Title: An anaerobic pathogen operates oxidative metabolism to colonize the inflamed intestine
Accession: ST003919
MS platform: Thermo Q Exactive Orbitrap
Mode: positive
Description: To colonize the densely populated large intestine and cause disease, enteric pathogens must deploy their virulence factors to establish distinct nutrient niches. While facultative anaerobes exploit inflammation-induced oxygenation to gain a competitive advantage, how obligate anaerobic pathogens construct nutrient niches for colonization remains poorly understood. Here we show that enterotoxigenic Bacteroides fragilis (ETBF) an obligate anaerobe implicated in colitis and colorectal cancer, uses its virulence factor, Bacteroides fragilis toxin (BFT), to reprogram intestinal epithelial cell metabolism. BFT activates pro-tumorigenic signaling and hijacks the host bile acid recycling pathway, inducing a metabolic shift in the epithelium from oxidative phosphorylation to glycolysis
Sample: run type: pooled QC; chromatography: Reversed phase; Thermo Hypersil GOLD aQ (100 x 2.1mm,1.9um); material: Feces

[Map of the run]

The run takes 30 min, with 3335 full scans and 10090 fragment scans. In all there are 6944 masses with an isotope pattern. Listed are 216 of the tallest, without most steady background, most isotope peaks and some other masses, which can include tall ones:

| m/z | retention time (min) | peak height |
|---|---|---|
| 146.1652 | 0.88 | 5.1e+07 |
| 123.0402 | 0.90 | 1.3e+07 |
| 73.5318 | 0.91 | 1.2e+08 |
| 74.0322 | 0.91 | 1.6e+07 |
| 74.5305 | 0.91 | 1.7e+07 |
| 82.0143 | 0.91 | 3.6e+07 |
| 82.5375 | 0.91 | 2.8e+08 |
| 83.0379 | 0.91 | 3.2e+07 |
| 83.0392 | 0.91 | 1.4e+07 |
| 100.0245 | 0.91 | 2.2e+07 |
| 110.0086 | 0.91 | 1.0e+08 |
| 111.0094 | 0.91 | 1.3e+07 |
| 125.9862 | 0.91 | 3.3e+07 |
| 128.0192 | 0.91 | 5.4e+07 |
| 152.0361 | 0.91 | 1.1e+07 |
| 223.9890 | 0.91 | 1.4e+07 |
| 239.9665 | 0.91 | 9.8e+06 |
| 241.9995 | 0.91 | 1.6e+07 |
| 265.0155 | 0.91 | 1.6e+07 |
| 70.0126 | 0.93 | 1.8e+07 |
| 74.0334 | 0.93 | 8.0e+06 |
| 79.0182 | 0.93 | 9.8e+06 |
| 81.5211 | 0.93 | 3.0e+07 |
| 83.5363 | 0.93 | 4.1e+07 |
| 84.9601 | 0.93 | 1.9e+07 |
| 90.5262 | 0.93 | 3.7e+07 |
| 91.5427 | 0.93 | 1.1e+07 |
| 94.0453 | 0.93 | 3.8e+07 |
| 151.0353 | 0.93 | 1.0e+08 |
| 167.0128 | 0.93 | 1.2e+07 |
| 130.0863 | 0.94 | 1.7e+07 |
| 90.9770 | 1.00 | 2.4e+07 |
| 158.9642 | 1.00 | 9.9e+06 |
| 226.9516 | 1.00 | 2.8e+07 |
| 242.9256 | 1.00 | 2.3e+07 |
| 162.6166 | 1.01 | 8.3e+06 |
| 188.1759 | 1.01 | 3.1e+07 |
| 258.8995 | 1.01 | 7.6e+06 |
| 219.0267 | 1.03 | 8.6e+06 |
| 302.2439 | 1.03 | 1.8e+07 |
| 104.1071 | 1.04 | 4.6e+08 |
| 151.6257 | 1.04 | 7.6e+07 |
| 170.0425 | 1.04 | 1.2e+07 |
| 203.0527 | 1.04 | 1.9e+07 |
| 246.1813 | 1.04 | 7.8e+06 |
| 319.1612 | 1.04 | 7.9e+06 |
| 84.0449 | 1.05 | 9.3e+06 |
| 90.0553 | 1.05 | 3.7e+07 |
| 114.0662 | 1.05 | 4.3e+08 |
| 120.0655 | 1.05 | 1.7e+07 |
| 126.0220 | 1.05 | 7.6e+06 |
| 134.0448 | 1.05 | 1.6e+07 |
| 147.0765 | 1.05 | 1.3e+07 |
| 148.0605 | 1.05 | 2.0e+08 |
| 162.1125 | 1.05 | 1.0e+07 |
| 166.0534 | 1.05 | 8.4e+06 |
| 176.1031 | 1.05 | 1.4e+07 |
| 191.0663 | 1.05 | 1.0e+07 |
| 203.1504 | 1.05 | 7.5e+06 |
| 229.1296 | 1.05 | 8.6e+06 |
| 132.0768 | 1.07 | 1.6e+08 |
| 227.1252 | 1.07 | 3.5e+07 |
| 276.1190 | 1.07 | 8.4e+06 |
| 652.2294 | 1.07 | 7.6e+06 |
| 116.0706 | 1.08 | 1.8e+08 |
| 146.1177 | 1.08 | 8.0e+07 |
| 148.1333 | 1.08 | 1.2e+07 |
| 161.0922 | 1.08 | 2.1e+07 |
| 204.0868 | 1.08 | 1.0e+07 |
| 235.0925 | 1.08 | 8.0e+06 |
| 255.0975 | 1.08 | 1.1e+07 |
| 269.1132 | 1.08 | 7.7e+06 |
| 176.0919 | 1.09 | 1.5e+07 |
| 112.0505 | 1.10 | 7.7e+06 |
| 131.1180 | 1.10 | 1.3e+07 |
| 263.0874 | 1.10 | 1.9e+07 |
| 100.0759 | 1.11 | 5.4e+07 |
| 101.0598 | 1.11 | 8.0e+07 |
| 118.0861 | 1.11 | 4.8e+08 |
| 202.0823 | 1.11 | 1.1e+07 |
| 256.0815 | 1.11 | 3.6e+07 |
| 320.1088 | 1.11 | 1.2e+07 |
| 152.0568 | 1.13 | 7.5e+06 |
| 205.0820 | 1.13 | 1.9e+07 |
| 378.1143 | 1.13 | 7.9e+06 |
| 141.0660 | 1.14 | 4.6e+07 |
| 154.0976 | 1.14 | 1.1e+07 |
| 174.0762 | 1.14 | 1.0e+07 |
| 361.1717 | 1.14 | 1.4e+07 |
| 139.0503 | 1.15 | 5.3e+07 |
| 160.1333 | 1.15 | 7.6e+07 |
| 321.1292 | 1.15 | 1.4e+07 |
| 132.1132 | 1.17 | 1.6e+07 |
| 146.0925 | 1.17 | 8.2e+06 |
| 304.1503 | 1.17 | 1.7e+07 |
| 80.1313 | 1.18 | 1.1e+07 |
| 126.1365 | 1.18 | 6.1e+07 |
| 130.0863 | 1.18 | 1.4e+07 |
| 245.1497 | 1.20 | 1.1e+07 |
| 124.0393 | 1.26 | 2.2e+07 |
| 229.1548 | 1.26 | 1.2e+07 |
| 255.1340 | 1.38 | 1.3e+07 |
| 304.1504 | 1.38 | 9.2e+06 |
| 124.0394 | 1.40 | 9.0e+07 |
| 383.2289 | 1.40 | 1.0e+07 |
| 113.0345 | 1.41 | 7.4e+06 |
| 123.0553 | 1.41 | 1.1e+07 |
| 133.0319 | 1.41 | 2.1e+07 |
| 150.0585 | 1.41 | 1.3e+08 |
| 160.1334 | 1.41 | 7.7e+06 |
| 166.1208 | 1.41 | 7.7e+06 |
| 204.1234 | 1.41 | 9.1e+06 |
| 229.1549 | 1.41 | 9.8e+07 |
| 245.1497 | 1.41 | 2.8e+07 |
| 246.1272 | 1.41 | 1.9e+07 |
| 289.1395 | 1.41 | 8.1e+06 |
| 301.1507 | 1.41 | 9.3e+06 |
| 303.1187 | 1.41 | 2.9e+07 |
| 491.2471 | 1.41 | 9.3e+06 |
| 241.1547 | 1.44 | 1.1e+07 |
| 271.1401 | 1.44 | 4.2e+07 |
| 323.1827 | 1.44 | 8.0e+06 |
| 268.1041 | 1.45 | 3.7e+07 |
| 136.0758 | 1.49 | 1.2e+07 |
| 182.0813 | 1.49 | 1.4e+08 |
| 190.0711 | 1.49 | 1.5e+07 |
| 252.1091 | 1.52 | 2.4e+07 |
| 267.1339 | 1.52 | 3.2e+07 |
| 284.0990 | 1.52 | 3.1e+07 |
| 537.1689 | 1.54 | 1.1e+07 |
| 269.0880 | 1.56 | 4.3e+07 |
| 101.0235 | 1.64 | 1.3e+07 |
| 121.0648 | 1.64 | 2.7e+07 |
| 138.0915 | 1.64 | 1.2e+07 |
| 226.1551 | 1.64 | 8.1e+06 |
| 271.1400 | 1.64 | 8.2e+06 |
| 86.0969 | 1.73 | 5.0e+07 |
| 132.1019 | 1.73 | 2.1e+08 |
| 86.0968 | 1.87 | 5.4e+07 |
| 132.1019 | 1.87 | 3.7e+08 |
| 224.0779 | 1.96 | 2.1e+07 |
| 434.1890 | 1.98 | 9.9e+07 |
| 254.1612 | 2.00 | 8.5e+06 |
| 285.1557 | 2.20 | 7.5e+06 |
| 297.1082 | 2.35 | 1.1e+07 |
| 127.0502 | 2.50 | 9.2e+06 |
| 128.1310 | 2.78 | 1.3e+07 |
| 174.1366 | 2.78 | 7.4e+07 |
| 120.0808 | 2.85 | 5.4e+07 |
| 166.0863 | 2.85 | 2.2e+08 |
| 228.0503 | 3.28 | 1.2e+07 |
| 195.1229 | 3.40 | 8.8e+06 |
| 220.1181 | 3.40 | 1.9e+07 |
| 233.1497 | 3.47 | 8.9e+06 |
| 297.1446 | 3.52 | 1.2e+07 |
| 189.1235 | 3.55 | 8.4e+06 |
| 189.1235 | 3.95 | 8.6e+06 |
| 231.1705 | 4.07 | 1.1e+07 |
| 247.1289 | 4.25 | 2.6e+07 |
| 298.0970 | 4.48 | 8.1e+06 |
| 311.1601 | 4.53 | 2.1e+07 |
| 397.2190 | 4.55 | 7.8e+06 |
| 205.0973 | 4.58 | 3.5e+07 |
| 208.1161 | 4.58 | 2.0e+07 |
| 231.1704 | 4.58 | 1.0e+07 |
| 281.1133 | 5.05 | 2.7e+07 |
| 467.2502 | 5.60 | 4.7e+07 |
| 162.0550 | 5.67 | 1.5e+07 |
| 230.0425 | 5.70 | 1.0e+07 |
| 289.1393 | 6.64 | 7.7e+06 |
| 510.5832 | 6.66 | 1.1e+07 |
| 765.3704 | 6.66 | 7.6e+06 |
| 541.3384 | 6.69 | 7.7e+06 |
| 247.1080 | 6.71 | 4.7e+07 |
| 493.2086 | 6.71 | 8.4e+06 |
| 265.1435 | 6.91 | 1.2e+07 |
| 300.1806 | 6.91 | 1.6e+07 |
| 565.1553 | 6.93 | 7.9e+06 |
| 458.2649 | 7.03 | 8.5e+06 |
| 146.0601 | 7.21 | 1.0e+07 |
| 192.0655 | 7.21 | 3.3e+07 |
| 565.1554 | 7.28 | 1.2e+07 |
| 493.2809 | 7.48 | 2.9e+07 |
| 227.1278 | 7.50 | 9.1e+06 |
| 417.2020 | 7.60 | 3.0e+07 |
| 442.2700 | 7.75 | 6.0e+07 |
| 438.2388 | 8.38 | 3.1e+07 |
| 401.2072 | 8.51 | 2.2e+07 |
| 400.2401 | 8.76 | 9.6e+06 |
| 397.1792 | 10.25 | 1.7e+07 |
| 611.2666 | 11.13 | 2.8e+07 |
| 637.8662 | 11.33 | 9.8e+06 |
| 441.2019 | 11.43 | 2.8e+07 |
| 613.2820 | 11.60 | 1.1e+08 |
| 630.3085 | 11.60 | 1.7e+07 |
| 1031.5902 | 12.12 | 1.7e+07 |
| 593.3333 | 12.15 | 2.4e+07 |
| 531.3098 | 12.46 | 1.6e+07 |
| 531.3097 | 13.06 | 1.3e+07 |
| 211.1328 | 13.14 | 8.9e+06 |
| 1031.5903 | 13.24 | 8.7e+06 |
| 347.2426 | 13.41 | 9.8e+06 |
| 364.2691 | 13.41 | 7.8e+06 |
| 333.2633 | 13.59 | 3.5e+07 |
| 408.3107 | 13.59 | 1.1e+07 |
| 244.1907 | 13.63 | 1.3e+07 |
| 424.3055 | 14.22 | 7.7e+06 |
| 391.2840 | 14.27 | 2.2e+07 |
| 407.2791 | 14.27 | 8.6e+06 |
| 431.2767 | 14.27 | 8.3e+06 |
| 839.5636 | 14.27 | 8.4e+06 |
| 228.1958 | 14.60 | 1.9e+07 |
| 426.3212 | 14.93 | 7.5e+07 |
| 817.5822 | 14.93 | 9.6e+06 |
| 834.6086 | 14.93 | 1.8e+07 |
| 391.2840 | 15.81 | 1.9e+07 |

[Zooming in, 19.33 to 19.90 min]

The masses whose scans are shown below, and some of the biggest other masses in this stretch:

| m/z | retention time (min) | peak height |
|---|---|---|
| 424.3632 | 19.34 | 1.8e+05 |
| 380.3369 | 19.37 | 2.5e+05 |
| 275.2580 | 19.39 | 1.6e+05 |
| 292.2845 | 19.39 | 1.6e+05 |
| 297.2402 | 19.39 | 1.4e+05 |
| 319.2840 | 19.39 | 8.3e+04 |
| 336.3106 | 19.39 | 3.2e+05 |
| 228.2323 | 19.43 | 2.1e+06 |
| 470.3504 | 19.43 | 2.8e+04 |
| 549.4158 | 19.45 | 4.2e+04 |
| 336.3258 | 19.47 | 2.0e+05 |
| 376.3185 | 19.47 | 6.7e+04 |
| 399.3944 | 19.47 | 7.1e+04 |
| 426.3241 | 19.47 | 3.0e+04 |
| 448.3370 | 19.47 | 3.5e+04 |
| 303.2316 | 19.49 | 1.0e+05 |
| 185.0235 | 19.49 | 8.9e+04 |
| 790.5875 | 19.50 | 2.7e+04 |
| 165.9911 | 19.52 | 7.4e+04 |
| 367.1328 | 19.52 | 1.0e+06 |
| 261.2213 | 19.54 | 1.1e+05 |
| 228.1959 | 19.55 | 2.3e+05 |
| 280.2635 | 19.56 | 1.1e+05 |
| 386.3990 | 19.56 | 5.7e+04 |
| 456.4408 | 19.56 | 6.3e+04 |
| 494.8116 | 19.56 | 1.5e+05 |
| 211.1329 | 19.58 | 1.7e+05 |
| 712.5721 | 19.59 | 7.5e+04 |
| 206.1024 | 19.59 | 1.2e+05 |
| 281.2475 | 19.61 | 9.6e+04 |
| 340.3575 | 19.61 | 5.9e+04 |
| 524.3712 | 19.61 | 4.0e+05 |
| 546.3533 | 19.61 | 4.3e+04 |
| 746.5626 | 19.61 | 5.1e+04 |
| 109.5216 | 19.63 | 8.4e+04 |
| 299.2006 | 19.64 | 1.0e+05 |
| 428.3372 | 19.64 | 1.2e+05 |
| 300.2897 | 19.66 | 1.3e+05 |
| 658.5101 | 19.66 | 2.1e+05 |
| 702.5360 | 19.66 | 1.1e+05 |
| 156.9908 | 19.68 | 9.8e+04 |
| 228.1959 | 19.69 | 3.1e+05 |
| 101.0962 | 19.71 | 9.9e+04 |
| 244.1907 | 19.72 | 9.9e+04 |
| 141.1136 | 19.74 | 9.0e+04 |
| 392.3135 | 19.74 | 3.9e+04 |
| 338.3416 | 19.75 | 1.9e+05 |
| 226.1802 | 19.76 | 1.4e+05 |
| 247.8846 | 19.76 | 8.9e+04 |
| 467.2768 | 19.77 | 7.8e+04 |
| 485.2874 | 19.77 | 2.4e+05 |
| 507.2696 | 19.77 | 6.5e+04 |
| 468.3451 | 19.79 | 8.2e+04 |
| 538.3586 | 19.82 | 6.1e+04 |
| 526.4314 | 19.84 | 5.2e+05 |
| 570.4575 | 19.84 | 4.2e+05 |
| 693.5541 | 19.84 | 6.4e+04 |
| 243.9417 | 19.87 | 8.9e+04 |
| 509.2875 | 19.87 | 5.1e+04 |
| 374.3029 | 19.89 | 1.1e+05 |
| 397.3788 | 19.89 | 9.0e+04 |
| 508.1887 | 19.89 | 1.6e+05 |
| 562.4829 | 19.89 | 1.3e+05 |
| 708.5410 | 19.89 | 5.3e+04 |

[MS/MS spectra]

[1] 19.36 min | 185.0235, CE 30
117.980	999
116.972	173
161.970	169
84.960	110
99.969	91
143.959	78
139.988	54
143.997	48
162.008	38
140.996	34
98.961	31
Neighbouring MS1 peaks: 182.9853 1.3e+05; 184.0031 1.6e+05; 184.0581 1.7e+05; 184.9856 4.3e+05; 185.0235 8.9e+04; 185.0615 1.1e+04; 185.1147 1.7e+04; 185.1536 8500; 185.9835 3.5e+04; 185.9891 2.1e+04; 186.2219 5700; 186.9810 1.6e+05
Reads as inorganic or metal-containing ion. This scan alone may not settle the call. (p = 0.78) The spectrum may be mixed.

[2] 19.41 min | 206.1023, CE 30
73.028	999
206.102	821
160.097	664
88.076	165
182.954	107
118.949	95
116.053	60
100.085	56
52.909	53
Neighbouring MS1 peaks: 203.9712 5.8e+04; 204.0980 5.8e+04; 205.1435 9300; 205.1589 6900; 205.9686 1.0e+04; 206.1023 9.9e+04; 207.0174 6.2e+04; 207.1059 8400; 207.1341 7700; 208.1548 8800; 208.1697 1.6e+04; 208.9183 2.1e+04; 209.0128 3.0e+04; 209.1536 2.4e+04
Likely formula C8H15NO5 ([M+H]+, ion C8H16NO5+). (p = 0.87). Likely class: Carboxylic acids and derivatives.
Chance of each structure for C8H15NO5 [M+H]+: O=COCCN(CCO)CCOC=O (in silico) (0.12); none of these (0.88)
Assigned peaks: 73.028 = C3H5O2+ loss of C5H11NO3; 88.076 = C4H10NO+ loss of C4H6O4; 160.097 = C7H14NO3+ loss of CH2O2; 206.102 = precursor

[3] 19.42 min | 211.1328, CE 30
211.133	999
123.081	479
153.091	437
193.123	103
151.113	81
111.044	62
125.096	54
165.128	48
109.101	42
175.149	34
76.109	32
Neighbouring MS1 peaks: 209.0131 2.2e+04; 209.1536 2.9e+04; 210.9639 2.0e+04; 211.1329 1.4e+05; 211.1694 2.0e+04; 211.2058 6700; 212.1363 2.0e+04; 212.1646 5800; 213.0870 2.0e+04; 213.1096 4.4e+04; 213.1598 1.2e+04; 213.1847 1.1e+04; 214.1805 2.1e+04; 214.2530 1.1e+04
The ion is C12H19O3+. (p = 1.00).
Assigned peaks: 109.101 = C8H13+ loss of C4H6O3; 111.044 = C6H7O2+ loss of C6H12O; 123.081 = C8H11O+ loss of C4H8O2; 125.096 = C8H13O+ loss of C4H6O2; 151.113 = C10H15O+ loss of C2H4O2; 153.091 = C9H13O2+ loss of C3H6O; 165.128 = C11H17O+ loss of CH2O2; 193.123 = C12H17O2+ loss of H2O; 211.133 = precursor

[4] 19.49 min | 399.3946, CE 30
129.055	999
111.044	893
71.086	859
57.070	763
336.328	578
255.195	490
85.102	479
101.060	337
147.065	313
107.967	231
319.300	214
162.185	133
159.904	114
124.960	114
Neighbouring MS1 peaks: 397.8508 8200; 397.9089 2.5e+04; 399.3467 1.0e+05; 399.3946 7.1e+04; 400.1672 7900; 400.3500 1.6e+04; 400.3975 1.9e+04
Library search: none. No formula scored well. Low-mass fragments fit 129.055 C6H9O3+, 111.044 C6H7O2+, 101.060 C5H9O2+, 85.102 C6H13+, 71.086 C5H11+, 57.070 C4H9+. The spectrum may be mixed.

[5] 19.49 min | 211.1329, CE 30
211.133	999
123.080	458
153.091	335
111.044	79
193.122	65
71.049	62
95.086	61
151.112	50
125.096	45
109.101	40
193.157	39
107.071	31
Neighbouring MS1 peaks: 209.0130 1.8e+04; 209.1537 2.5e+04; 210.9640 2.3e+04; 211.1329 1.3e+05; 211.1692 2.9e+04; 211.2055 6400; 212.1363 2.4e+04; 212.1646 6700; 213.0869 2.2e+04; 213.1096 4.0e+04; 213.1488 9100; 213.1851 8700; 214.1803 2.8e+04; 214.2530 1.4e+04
The ion is C12H19O3+. (p = 1.00).
Assigned peaks: 71.049 = C4H7O+ loss of C8H12O2; 95.086 = C7H11+ loss of C5H8O3; 107.071 = C4H11O3+ loss of C8H8; 109.101 = C8H13+ loss of C4H6O3; 111.044 = C6H7O2+ loss of C6H12O; 123.080 = C8H11O+ loss of C4H8O2; 125.096 = C8H13O+ loss of C4H6O2; 151.112 = C10H15O+ loss of C2H4O2; 153.091 = C9H13O2+ loss of C3H6O; 193.122 = C12H17O2+ loss of H2O; 211.133 = precursor

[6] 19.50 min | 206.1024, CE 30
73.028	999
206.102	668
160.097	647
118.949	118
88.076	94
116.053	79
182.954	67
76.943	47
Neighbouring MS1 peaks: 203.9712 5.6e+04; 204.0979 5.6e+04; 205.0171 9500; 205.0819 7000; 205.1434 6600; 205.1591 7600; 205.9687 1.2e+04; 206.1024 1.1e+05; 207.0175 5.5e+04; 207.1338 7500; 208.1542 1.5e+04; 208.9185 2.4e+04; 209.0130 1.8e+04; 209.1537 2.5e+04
Likely formula C8H15NO5 ([M+H]+, ion C8H16NO5+). (p = 0.87). Likely class: Carboxylic acids and derivatives.
Chance of each structure for C8H15NO5 [M+H]+: O=COCCN(CCO)CCOC=O (in silico) (0.12); none of these (0.88)
Assigned peaks: 73.028 = C3H5O2+ loss of C5H11NO3; 88.076 = C4H10NO+ loss of C4H6O4; 160.097 = C7H14NO3+ loss of CH2O2; 206.102 = precursor

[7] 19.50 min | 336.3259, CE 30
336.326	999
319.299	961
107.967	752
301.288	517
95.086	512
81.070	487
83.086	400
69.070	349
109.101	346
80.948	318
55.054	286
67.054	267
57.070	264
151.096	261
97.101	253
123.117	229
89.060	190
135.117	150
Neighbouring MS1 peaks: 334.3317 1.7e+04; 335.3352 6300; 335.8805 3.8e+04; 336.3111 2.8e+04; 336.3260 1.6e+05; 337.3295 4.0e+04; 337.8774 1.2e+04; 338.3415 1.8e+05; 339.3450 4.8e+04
Best ion formula, uncertain: C22H42NO+. (p = 0.85).
Assigned peaks: 55.054 = C4H7+; 57.070 = C4H9+; 67.054 = C5H7+; 69.070 = C5H9+; 81.070 = C6H9+; 83.086 = C6H11+; 95.086 = C7H11+; 97.101 = C7H13+; 109.101 = C8H13+; 123.117 = C9H15+; 135.117 = C10H15+; 319.299 = C22H39O+ loss of NH3; 336.326 = precursor

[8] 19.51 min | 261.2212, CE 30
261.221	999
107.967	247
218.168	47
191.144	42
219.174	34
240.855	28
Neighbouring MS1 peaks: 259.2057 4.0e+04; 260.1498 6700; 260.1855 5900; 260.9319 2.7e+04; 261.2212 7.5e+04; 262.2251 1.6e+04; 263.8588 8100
The ion is C18H29O+. May be an in-source fragment.

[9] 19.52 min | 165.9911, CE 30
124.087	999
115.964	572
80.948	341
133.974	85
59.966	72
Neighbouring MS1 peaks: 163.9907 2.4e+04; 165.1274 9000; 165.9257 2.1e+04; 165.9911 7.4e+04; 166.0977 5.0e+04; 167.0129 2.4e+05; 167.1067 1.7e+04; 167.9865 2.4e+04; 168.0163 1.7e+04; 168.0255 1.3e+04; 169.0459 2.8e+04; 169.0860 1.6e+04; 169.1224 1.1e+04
Reads as inorganic or metal-containing ion. (p = 0.80)

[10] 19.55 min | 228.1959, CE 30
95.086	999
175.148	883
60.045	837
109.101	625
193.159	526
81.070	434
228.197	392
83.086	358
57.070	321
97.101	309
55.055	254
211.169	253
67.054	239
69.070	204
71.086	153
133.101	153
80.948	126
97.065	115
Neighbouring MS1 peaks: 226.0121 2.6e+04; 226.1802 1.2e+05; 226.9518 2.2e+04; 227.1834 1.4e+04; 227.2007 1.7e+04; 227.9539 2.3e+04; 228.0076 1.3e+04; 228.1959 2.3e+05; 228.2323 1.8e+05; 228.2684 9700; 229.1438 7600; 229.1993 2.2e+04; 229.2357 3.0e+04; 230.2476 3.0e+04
The ion is C13H26NO2+. (p = 1.00). Likely class: Fatty Acyls.
Assigned peaks: 55.055 = C4H7+ loss of C9H19NO2; 57.070 = C4H9+ loss of C9H17NO2; 60.045 = C2H6NO+ loss of C11H20O; 67.054 = C5H7+ loss of C8H19NO2; 69.070 = C5H9+ loss of C8H17NO2; 71.086 = C5H11+ loss of C8H15NO2; 81.070 = C6H9+ loss of C7H17NO2; 83.086 = C6H11+ loss of C7H15NO2; 95.086 = C7H11+ loss of C6H15NO2; 97.065 = C6H9O+ loss of C7H17NO; 97.101 = C7H13+ loss of C6H13NO2; 109.101 = C8H13+ loss of C5H13NO2; 133.101 = C10H13+; 175.148 = C13H19+ loss of 2 H2O + NH3; 193.159 = C13H21O+ loss of H2O + NH3; 211.169 = C13H23O2+ loss of NH3; 228.197 = precursor

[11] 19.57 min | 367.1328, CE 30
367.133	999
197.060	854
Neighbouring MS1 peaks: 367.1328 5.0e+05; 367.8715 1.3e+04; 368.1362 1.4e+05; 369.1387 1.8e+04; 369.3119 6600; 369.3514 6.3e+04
Best ion formula, uncertain: C25H19O3+. (p = 0.54). Likely class: Benzene and substituted derivatives.
Chance of each structure for C25H18O3 [M+H]+: bis(4-phenoxyphenyl)methanone, O=C(c1ccc(Oc2ccccc2)cc1)c1ccc(Oc2ccccc2)cc1 (0.22); none of these (0.78)
Assigned peaks: 197.060 = C13H9O2+ loss of C12H10O; 367.133 = precursor

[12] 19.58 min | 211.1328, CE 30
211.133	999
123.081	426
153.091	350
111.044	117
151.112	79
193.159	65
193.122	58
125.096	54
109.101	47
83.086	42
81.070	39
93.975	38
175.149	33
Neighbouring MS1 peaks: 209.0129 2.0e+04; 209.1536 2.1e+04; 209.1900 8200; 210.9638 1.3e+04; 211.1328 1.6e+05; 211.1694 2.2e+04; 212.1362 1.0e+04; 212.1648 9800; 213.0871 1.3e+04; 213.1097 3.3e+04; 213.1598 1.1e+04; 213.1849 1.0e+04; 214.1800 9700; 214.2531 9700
Likely formula C12H18O3 ([M+H]+, ion C12H19O3+). (p = 0.79).
Assigned peaks: 81.070 = C6H9+ loss of C6H10O3; 83.086 = C6H11+ loss of C6H8O3; 109.101 = C8H13+ loss of C4H6O3; 111.044 = C6H7O2+ loss of C6H12O; 123.081 = C8H11O+ loss of C4H8O2; 125.096 = C8H13O+ loss of C4H6O2; 151.112 = C10H15O+ loss of C2H4O2; 153.091 = C9H13O2+ loss of C3H6O; 193.122 = C12H17O2+ loss of H2O; 211.133 = precursor

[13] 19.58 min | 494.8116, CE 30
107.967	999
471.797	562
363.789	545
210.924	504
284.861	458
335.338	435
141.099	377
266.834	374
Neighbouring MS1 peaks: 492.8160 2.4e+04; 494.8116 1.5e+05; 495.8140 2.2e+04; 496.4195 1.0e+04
Reads as inorganic or metal-containing ion. (p = 0.65)

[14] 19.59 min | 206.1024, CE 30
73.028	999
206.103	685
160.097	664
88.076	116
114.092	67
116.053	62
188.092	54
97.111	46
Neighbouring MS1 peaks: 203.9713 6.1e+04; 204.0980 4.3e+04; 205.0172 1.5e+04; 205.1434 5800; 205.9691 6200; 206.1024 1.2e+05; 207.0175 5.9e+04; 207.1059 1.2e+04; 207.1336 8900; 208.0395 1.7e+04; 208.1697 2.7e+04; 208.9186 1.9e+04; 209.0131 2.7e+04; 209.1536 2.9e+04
Likely formula C8H15NO5 ([M+H]+, ion C8H16NO5+). (p = 0.89). Likely class: Carboxylic acids and derivatives.
Chance of each structure for C8H15NO5 [M+H]+: O=COCCN(CCO)CCOC=O (in silico) (0.12); none of these (0.88)
Assigned peaks: 73.028 = C3H5O2+ loss of C5H11NO3; 88.076 = C4H10NO+ loss of C4H6O4; 114.092 = C6H12NO+ loss of C2H4O4; 160.097 = C7H14NO3+ loss of CH2O2; 188.092 = C8H14NO4+ loss of H2O; 206.103 = precursor

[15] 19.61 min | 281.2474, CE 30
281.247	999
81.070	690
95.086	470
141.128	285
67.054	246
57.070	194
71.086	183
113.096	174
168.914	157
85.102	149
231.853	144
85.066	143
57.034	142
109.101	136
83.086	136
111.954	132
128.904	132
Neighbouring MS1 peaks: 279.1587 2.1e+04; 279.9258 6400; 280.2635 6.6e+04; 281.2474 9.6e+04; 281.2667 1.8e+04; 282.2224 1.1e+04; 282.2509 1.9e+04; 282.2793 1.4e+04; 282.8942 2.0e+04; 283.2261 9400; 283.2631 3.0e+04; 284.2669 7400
The ion is C18H33O2+. (p = 0.99).
Assigned peaks: 57.034 = C3H5O+; 57.070 = C4H9+; 67.054 = C5H7+; 71.086 = C5H11+; 81.070 = C6H9+; 83.086 = C6H11+ loss of C12H22O2; 85.066 = C5H9O+ loss of C13H24O; 85.102 = C6H13+ loss of C12H20O2; 95.086 = C7H11+ loss of C11H22O2; 109.101 = C8H13+ loss of C10H20O2; 113.096 = C7H13O+ loss of C11H20O; 141.128 = C9H17O+ loss of C9H16O; 281.247 = precursor

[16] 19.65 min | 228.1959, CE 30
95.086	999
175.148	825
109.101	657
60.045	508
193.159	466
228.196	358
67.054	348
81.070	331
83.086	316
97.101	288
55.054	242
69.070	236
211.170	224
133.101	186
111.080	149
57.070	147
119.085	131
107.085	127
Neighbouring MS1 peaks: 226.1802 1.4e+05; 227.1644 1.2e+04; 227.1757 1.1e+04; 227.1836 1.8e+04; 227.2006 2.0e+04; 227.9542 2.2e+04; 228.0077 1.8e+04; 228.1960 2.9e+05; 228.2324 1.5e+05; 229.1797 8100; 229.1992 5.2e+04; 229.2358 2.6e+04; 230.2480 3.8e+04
The ion is C13H26NO2+. (p = 1.00). Likely class: Fatty Acyls.
Assigned peaks: 55.054 = C4H7+ loss of C9H19NO2; 57.070 = C4H9+ loss of C9H17NO2; 60.045 = C2H6NO+ loss of C11H20O; 67.054 = C5H7+ loss of C8H19NO2; 69.070 = C5H9+ loss of C8H17NO2; 81.070 = C6H9+ loss of C7H17NO2; 83.086 = C6H11+ loss of C7H15NO2; 95.086 = C7H11+ loss of C6H15NO2; 97.101 = C7H13+ loss of C6H13NO2; 107.085 = C8H11+; 109.101 = C8H13+ loss of C5H13NO2; 111.080 = C7H11O+ loss of C6H15NO; 119.085 = C9H11+; 133.101 = C10H13+; 175.148 = C13H19+ loss of 2 H2O + NH3; 193.159 = C13H21O+ loss of H2O + NH3; 211.170 = C13H23O2+ loss of NH3; 228.196 = precursor

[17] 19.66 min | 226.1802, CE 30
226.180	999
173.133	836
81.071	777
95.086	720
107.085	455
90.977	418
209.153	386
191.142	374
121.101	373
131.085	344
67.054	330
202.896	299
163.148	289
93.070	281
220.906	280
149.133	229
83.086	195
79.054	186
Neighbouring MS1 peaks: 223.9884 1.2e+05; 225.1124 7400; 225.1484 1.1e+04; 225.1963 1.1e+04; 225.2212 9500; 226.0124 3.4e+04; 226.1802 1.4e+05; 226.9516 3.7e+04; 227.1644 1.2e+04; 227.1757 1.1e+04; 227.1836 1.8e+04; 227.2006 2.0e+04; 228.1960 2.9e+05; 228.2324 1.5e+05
The ion is C13H24NO2+. (p = 0.98).
Assigned peaks: 67.054 = C5H7+ loss of C8H17NO2; 79.054 = C6H7+ loss of C7H17NO2; 81.071 = C6H9+ loss of C7H15NO2; 83.086 = C6H11+ loss of C7H13NO2; 93.070 = C7H9+ loss of C6H15NO2; 95.086 = C7H11+ loss of C6H13NO2; 107.085 = C8H11+ loss of C5H13NO2; 121.101 = C9H13+ loss of C4H11NO2; 131.085 = C10H11+; 149.133 = C11H17+ loss of C2H7NO2; 163.148 = C12H19+ loss of CH5NO2; 173.133 = C13H17+ loss of 2 H2O + NH3; 191.142 = C13H19O+ loss of H2O + NH3; 209.153 = C13H21O2+ loss of NH3; 226.180 = precursor

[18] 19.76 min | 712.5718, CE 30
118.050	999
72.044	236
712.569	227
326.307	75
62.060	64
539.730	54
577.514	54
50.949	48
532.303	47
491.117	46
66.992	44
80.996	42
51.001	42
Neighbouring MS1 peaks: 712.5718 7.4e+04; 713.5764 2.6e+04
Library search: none. Tentative formulas, best first: C41H78NO8+, score 0.82. Top candidate: [M+H]+ of C41H77NO8. Assuming C41H78NO8+: fragments: 326.307 C20H40NO2+, 118.050 C4H8NO3+, 72.044 C3H6NO+, 62.060 C2H8NO+.

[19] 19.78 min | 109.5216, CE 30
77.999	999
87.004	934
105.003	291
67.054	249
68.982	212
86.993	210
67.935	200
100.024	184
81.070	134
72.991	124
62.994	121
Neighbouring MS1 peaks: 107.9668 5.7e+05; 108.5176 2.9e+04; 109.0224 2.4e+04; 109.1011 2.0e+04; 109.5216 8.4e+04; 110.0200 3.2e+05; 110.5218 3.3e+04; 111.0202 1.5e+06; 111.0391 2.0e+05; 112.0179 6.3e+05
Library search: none. No formula scored well. The spectrum may be mixed.

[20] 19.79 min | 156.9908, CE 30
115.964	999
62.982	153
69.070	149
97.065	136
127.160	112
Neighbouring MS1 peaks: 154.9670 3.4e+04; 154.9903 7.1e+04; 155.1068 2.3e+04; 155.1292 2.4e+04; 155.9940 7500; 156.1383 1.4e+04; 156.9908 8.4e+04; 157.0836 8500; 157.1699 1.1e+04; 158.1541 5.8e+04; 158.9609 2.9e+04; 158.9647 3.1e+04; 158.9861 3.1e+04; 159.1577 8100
Reads as inorganic or metal-containing ion. (p = 0.80)

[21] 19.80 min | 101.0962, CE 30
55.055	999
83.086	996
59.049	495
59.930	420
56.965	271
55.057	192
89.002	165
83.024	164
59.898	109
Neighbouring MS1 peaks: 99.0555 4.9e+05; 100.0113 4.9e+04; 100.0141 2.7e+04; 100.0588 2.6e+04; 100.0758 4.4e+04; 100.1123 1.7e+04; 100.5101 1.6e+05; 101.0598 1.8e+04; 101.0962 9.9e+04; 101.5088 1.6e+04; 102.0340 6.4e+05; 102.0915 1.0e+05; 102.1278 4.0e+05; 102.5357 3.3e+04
Likely formula C6H12O ([M+H]+, ion C6H13O+). (p = 0.88) The spectrum may be mixed.
Chance of each structure for C6H12O [M+H]+: Methyl isobutyl ketone, CC(=O)CC(C)C (0.34); 3-Hexen-1-ol, CCC=CCCO (0.03); Ethyl isopropyl ketone, CCC(=O)C(C)C (0.03); none of these (0.60)
Assigned peaks: 55.055 = C4H7+ loss of C2H6O; 59.049 = C3H7O+ loss of C3H6; 83.086 = C6H11+ loss of H2O

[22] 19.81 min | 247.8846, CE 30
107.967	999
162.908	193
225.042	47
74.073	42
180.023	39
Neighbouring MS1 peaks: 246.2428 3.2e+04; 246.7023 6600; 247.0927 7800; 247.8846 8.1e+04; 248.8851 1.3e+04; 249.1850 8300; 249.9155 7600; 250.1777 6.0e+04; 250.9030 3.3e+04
Reads as inorganic or metal-containing ion. (p = 0.80)

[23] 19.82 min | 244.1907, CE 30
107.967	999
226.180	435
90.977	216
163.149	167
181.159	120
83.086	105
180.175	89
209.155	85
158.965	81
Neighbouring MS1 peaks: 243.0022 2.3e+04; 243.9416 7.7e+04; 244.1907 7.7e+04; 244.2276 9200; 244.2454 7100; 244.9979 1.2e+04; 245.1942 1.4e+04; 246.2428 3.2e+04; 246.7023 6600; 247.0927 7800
Likely formula C13H25NO3 ([M+H]+, ion C13H26NO3+). Some main peaks are unassigned, so the spectrum may be mixed. The spectrum may be mixed.

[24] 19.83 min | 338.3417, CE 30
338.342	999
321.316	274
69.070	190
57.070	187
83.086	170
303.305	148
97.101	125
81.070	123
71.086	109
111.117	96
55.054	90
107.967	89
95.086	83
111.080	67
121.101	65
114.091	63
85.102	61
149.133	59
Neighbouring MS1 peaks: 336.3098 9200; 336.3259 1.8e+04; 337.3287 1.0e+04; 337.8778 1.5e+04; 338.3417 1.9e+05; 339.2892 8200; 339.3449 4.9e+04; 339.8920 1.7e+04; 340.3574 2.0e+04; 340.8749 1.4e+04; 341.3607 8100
A weak lead: FA 22:1 amide, C22H43NO, [M+H]+. (p = 0.55).
Assigned peaks: 55.054 = C4H7+; 57.070 = C4H9+; 69.070 = C5H9+; 71.086 = C5H11+; 81.070 = C6H9+; 83.086 = C6H11+; 85.102 = C6H13+; 95.086 = C7H11+; 97.101 = C7H13+; 111.080 = C7H11O+; 111.117 = C8H15+; 114.091 = C6H12NO+; 121.101 = C9H13+; 149.133 = C11H17+; 303.305 = C22H39+ loss of H2O + NH3; 321.316 = C22H41O+ loss of NH3; 338.342 = precursor

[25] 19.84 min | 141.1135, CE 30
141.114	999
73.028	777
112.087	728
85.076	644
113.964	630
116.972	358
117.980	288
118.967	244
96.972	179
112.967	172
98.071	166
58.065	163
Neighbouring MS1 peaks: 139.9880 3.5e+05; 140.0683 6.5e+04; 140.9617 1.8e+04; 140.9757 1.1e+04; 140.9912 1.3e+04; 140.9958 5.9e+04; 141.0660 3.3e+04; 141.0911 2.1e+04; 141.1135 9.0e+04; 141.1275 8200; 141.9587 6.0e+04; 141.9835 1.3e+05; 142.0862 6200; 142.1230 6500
The ion is C6H13N4+. The spectrum may be mixed.

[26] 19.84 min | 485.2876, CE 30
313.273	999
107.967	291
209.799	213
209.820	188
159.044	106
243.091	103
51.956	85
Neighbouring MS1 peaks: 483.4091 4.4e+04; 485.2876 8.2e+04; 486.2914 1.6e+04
Likely the lipid LPG 16:0 (C22H45O9P, [M+H]+). (p = 0.74).
Assigned peaks: 159.044 = C10H7O2+; 313.273 = C19H37O3+ loss of C3H9O6P

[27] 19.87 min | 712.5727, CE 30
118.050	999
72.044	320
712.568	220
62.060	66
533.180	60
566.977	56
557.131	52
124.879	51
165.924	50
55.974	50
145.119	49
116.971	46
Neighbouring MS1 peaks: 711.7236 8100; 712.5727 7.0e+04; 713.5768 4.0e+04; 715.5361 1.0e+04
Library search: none. Tentative formulas, best first: C41H78NO8+, score 0.71. Top candidate: [M+H]+ of C41H77NO8. Assuming C41H78NO8+: assigned product ions: 118.050 C4H8NO3+, 72.044 C3H6NO+, 62.060 C2H8NO+.

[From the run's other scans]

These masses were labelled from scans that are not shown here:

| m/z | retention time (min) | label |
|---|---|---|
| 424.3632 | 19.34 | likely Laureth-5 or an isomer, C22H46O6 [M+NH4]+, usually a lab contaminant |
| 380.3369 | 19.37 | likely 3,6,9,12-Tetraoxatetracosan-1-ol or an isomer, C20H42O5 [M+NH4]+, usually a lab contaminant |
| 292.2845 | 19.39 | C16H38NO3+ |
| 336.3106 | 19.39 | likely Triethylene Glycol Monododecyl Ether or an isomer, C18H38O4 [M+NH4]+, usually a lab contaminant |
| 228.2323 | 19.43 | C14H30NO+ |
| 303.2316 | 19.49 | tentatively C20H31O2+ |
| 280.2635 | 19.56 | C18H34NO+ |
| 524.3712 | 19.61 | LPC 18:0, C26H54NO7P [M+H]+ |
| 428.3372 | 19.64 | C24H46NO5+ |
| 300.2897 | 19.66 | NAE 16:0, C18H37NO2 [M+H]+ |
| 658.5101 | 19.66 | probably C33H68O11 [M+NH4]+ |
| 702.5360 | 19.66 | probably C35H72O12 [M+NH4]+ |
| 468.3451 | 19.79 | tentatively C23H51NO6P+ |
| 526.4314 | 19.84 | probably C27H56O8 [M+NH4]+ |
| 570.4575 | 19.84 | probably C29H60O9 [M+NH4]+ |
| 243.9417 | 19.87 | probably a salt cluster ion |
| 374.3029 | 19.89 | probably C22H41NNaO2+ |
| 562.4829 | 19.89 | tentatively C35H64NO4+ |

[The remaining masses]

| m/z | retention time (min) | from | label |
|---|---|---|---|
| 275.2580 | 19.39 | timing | probably [M+H]+ of the molecule that gives 292.2845 (C16H34O3) |
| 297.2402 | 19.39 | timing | probably [M+Na]+ of the molecule that gives 292.2845 (C16H34O3) |
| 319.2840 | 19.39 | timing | probably [M+H]+ of the molecule that gives 336.3106 (likely Triethylene Glycol Monododecyl Ether or an isomer), usually a lab contaminant |
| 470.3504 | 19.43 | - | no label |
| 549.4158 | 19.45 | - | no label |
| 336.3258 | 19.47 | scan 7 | tentatively C22H42NO+ |
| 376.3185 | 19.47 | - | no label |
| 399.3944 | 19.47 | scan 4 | no label |
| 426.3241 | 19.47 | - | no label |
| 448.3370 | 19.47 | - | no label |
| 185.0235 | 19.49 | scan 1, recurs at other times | probably an inorganic or metal-containing ion (perhaps background, or a peak's tail) |
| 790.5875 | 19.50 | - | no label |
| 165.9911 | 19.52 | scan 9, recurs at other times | probably an inorganic or metal-containing ion (perhaps background, or a peak's tail) |
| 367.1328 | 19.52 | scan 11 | tentatively C25H19O3+ |
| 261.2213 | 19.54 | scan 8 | probably C18H29O+ |
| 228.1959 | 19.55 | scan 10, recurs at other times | C13H26NO2+ (perhaps background, or a peak's tail) |
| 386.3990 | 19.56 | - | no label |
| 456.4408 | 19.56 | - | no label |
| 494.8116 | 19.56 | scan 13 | probably an inorganic or metal-containing ion |
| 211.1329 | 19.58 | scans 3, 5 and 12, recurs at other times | probably C12H18O3 [M+H]+ (perhaps background, or a peak's tail) |
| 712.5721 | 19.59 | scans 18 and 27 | no label |
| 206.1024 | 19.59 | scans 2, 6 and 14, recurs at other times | probably C8H15NO5 [M+H]+ (perhaps background, or a peak's tail) |
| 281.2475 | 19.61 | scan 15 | C18H33O2+ |
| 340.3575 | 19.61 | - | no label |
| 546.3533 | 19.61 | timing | probably [M+Na]+ of the molecule that gives 524.3712 (LPC 18:0) |
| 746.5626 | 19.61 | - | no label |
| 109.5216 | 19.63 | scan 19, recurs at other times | no label (perhaps background, or a peak's tail) |
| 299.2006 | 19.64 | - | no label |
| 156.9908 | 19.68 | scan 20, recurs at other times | probably an inorganic or metal-containing ion (perhaps background, or a peak's tail) |
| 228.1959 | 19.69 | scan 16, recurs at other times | C13H26NO2+ (perhaps background, or a peak's tail) |
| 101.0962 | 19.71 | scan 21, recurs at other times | probably C6H12O [M+H]+ (the spectrum may be mixed) (perhaps background, or a peak's tail) |
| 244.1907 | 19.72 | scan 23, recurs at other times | probably C13H25NO3 [M+H]+ (the spectrum may be mixed) (perhaps background, or a peak's tail) |
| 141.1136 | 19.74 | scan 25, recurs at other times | probably C6H13N4+ (the spectrum may be mixed) (perhaps background, or a peak's tail) |
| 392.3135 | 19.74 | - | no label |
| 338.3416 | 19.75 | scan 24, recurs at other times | tentatively FA 22:1 amide, C22H43NO [M+H]+, usually a lab contaminant (perhaps background, or a peak's tail) |
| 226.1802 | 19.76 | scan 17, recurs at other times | C13H24NO2+ (perhaps background, or a peak's tail) |
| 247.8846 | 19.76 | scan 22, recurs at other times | probably an inorganic or metal-containing ion (perhaps background, or a peak's tail) |
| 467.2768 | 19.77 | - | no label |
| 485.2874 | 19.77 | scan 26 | likely LPG 16:0, C22H45O9P [M+H]+ |
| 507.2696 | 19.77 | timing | probably [M+Na]+ of the molecule that gives 485.2874 (likely LPG 16:0) |
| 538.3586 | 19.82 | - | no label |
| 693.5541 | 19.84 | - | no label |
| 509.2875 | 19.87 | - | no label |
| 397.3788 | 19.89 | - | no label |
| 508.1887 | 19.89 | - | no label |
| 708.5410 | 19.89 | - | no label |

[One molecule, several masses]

- At 19.39 min, 2 masses probably come from one molecule, likely Triethylene Glycol Monododecyl Ether or an isomer (C18H38O4), usually a lab contaminant: 336.3106 [M+NH4]+ and 319.2840 [M+H]+.
- At 19.39 min, 3 masses probably come from one molecule, C16H34O3: 292.2845 [M+NH4]+, 275.2580 [M+H]+ and 297.2402 [M+Na]+.
- At 19.61 min, 2 masses probably come from one molecule, LPC 18:0 (C26H54NO7P): 524.3712 [M+H]+ and 546.3533 [M+Na]+.
- At 19.77 min, 2 masses probably come from one molecule, likely LPG 16:0 (C22H45O9P): 485.2874 [M+H]+ and 507.2696 [M+Na]+.